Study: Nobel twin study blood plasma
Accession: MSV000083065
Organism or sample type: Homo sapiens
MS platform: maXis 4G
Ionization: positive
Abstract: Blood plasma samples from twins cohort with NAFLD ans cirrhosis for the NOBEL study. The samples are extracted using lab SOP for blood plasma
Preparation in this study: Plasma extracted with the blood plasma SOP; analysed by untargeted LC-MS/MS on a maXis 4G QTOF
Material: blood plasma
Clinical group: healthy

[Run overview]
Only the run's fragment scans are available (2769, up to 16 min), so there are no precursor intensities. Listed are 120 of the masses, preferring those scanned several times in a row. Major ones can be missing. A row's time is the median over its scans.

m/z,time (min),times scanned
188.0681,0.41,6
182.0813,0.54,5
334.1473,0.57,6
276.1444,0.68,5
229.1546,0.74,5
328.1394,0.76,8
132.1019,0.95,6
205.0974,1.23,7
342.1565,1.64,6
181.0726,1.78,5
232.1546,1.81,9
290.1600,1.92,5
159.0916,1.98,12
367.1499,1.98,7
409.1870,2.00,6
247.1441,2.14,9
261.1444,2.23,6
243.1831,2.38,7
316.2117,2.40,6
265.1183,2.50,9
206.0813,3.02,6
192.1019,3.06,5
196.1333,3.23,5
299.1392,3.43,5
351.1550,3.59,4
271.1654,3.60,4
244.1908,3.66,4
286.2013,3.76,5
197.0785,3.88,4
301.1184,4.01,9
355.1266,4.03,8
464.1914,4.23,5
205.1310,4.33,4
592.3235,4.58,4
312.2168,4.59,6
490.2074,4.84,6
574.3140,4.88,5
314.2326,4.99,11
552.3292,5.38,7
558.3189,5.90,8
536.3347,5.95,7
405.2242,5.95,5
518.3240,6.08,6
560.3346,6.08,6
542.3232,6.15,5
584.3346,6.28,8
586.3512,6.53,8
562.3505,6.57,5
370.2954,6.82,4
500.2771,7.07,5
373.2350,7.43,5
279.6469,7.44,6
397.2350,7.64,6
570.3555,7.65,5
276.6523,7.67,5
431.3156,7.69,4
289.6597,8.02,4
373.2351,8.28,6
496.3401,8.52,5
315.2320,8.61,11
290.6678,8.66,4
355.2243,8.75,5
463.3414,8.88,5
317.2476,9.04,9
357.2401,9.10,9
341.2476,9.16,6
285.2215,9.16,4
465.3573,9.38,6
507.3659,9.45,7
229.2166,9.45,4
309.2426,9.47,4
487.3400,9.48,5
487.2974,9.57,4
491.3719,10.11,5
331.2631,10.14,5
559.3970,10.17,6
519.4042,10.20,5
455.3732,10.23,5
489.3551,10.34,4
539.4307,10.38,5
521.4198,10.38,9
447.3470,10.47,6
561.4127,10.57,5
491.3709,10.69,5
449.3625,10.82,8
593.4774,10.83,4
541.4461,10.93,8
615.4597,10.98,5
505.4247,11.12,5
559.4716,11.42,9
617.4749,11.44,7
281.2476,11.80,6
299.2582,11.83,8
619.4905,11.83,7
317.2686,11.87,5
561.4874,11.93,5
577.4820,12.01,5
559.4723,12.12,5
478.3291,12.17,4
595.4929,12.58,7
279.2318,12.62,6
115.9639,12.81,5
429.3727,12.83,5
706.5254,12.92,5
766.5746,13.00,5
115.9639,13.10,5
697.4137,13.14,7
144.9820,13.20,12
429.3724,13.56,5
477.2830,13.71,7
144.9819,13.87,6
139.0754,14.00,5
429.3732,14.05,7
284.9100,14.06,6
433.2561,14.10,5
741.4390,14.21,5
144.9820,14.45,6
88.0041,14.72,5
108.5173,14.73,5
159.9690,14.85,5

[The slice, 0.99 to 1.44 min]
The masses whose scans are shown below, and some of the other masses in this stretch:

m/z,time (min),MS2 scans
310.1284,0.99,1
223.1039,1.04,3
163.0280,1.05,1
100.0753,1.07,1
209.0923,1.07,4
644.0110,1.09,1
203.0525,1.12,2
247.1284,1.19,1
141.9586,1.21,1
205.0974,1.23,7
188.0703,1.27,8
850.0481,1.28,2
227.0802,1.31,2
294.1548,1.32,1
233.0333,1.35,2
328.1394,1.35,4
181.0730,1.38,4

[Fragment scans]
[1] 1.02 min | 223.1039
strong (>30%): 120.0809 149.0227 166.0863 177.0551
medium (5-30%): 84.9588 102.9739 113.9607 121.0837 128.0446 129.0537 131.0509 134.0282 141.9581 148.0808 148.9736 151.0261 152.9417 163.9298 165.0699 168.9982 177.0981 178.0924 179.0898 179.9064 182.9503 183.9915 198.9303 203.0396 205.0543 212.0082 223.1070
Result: Unassigned.

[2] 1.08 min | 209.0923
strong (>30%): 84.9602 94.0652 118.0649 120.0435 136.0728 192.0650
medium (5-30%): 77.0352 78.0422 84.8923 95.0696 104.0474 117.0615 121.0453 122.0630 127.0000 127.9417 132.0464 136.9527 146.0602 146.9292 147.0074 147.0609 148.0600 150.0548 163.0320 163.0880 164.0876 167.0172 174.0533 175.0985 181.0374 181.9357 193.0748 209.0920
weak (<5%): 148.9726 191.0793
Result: [M+H]+ of C10H12N2O3; best candidate, uncertain: Kynurenine, Nc1ccccc1C(=O)CC(N)C(=O)O. Estimated probability 0.58.
Ranked candidates for C10H12N2O3 [M+H]+:
58% Kynurenine, Nc1ccccc1C(=O)CC(N)C(=O)O
42% something else
Assigned peaks:
209.0920 precursor
192.0650 C10H10NO3+ (loss of NH3)
150.0548 C8H8NO2+ (loss of C2H5NO)
146.0602 C9H8NO+ (loss of CH5NO2)
120.0435 C7H6NO+ (loss of C3H7NO2)
118.0649 C8H8N+ (loss of C2H5NO3)
94.0652 C6H8N+ (loss of C4H5NO3)

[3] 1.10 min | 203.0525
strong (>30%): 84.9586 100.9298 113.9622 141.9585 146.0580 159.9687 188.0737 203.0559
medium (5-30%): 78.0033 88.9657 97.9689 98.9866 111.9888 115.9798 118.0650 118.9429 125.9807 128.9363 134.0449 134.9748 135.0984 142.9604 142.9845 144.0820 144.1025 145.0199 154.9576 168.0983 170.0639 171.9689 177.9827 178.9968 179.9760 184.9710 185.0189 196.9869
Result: Precursor loses C3H9NO2 to 111.9888.

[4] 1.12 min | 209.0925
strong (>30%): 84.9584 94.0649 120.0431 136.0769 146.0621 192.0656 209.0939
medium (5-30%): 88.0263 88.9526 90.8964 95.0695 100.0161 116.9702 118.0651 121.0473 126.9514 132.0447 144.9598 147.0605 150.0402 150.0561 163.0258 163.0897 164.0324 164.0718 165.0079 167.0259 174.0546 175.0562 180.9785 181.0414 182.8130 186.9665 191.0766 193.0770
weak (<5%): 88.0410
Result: Composition C10H13N2O3+; not identified further. This scan alone may not settle the call.

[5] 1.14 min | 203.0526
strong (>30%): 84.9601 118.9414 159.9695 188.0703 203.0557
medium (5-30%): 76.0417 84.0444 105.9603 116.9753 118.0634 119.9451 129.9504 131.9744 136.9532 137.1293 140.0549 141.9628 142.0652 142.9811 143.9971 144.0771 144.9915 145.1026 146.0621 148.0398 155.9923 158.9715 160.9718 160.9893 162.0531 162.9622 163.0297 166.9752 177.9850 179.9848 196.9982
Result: Small ions: 142.0652 C10H8N+, 84.0444 C4H6NO+.

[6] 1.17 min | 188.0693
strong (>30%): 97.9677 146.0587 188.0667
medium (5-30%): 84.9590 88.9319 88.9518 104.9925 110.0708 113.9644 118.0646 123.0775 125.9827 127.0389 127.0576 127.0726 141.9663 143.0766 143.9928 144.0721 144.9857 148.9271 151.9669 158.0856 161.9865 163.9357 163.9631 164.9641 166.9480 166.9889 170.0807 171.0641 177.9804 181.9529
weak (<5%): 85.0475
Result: Precursor loses C2H2O to 146.0587. Small ions: 127.0389 C6H7O3+, 118.0646 C8H8N+, 110.0708 C5H8N3+. Possible markers: 110.0708 (histidine immonium).

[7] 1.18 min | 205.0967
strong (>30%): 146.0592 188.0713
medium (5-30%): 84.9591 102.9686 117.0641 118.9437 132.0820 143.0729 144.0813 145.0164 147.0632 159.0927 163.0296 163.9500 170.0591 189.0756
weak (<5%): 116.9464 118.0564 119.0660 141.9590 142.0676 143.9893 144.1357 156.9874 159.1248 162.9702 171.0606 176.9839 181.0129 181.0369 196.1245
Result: Ion C11H13N2O2+, likely [M+H]+ of C11H12N2O2; structure open. Estimated probability 0.90.
Ranked candidates for C11H12N2O2 [M+H]+:
35% Tryptophan, NC(Cc1c[nH]c2ccccc12)C(=O)O
4% 2-(1H-indol-3-ylmethylamino)acetic acid, O=C(O)CNCc1c[nH]c2ccccc12
61% something else
Assigned peaks:
188.0713 C11H10NO2+ (loss of NH3)
170.0591 C11H8NO+ (loss of H2O + NH3)
146.0592 C9H8NO+ (loss of C2H5NO)
144.0813 C10H10N+ (loss of CH3NO2)

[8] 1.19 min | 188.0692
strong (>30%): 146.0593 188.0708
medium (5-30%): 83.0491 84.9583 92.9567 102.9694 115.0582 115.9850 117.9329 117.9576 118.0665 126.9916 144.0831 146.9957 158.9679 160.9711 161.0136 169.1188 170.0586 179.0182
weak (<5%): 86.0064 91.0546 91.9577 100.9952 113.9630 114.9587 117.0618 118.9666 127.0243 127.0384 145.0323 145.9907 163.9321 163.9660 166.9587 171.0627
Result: Comes out with scan 7, and the two masses fit one molecule, C11H12N2O2, as [M+H]+ there and [M+H-NH3]+ here. Without that clue: Precursor loses H2O to 170.0586, C2H2O to 146.0593. Small ions: 91.0546 C7H7+, 83.0491 C5H7O+.

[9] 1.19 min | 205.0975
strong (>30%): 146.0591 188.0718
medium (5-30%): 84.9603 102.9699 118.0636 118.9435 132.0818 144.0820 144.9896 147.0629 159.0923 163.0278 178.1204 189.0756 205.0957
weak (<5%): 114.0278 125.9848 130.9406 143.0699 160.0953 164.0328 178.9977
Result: Composition C11H13N2O2+; not identified further. This scan alone may not settle the call.

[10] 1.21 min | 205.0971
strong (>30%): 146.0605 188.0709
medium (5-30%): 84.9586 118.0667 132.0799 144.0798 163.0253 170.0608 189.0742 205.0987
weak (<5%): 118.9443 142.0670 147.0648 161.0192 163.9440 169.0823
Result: Ion C11H13N2O2+, likely [M+H]+ of C11H12N2O2; structure open. This scan alone may not settle the call. Estimated probability 0.84.
Ranked candidates for C11H12N2O2 [M+H]+:
9% Tryptophan, NC(Cc1c[nH]c2ccccc12)C(=O)O
9% 2-(1H-indol-3-ylmethylamino)acetic acid, O=C(O)CNCc1c[nH]c2ccccc12
82% something else
Assigned peaks:
205.0987 precursor
188.0709 C11H10NO2+ (loss of NH3)
170.0608 C11H8NO+ (loss of H2O + NH3)
146.0605 C9H8NO+ (loss of C2H5NO)
144.0798 C10H10N+ (loss of CH3NO2)
132.0799 C9H10N+ (loss of C2H3NO2)

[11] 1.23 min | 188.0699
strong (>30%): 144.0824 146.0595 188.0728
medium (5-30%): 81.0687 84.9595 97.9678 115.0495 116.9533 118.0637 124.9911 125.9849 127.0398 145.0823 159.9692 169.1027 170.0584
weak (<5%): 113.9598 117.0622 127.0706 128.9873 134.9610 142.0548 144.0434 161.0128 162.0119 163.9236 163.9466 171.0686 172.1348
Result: Elutes with scan 7, and together they fit one molecule, C11H12N2O2, as [M+H]+ there and [M+H-NH3]+ here. Going by this scan only: Precursor loses H2O to 170.0584, C2H2O to 146.0595.

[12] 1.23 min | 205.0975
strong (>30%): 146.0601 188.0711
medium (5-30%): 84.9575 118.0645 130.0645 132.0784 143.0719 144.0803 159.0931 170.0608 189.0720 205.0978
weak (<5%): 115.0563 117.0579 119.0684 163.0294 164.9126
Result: Likely Tryptophan, NC(Cc1c[nH]c2ccccc12)C(=O)O (C11H12N2O2, [M+H]+). Estimated probability 0.82. Class: Indoles and derivatives.
Ranked candidates for C11H12N2O2 [M+H]+:
82% Tryptophan, NC(Cc1c[nH]c2ccccc12)C(=O)O
18% something else
Assigned peaks:
205.0978 precursor
188.0711 C11H10NO2+ (loss of NH3)
170.0608 C11H8NO+ (loss of H2O + NH3)
146.0601 C9H8NO+ (loss of C2H5NO)
144.0803 C10H10N+ (loss of CH3NO2)
130.0645 C9H8N+ indolylmethyl (quinolinium)
118.0645 C8H8N+ from *c1c[nH]c2ccccc12

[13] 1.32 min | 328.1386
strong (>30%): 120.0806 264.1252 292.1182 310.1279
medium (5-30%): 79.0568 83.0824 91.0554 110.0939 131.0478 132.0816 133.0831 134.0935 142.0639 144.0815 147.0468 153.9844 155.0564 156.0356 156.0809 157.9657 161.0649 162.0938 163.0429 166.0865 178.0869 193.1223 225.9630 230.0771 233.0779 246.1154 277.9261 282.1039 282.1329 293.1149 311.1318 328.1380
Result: Ion C15H22NO7+, likely [M+H]+ of C15H21NO7; structure open. Estimated probability 0.84.
Ranked candidates for C15H21NO7 [M+H]+:
11% O=CC(NC(Cc1ccccc1)C(=O)O)C(O)C(O)C(O)CO
89% something else
Assigned peaks:
328.1380 precursor
310.1279 C15H20NO6+ (loss of H2O)
292.1182 C15H18NO5+ (loss of 2 H2O)
282.1329 C14H20NO5+ (loss of CH2O2)
193.1223 C12H17O2+ (loss of C3H5NO5)
178.0869 C10H12NO2+ (loss of C5H10O5)
166.0865 C9H12NO2+ (loss of C6H10O5)
156.0809 C11H10N+
144.0815 C10H10N+ (loss of C5H12O7)
120.0806 C8H10N+

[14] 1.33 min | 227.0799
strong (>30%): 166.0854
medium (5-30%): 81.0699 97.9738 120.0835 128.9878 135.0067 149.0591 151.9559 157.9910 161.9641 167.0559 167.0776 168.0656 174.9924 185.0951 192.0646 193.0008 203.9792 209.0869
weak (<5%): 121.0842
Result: Comes out with scan 12, and the two masses fit one molecule, C11H12N2O2, as [M+H]+ there and [M+Na]+ here. So this ion is probably C11H12N2NaO2+.

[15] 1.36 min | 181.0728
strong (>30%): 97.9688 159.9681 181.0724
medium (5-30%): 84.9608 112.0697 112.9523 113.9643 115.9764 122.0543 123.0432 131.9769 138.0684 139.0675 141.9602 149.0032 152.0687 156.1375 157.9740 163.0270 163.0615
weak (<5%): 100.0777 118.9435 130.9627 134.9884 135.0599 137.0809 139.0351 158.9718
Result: Composition C7H9N4O2+; not identified further. This scan alone may not settle the call. Some main peaks are unassigned, so the spectrum may be mixed.

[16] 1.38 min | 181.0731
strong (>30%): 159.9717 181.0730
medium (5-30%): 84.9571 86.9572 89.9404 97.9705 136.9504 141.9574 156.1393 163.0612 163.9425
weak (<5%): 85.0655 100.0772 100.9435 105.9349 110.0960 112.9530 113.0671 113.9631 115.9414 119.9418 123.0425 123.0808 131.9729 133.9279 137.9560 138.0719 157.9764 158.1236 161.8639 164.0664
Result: Likely inorganic or metal-containing ion. This scan alone may not settle the call. Estimated probability 0.61.

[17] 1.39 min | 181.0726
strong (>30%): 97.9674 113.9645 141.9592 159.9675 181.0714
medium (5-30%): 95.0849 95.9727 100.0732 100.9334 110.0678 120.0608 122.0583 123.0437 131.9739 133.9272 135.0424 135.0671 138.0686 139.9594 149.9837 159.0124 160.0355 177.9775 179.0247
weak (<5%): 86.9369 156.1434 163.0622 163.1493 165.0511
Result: Composition C7H9N4O2+; not identified further. This scan alone may not settle the call. Some main peaks are unassigned, so the spectrum may be mixed.

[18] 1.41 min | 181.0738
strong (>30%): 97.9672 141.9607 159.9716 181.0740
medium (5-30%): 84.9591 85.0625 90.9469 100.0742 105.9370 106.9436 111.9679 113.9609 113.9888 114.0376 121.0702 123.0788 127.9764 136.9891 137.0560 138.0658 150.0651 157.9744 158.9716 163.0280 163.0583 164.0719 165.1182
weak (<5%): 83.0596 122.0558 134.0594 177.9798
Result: Likely inorganic or metal-containing ion. This scan alone may not settle the call. Estimated probability 0.78.

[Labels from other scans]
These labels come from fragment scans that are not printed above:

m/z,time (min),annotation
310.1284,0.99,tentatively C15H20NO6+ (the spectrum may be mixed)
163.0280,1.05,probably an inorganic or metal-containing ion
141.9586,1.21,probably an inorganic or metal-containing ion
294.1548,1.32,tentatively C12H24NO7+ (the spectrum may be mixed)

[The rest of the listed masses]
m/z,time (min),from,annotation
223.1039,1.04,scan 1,unknown
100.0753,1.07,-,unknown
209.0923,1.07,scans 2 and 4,"tentatively Kynurenine, C10H12N2O3 [M+H]+"
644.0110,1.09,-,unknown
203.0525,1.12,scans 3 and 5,unknown
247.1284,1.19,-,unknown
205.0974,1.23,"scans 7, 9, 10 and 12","likely Tryptophan, C11H12N2O2 [M+H]+"
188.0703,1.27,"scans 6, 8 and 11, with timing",probably [M+H-NH3]+ of the molecule that gives 205.0974 (likely Tryptophan)
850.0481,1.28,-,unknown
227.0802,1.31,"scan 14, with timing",probably [M+Na]+ of the molecule that gives 205.0974 (likely Tryptophan)
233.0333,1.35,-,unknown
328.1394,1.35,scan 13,probably C15H21NO7 [M+H]+
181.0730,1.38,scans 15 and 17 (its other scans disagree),probably C7H9N4O2+ (the spectrum may be mixed)

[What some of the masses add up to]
- At 1.23 min, 3 masses probably come from one molecule, likely Tryptophan (C11H12N2O2): 205.0974 [M+H]+, 227.0802 [M+Na]+ and 188.0703 [M+H-NH3]+.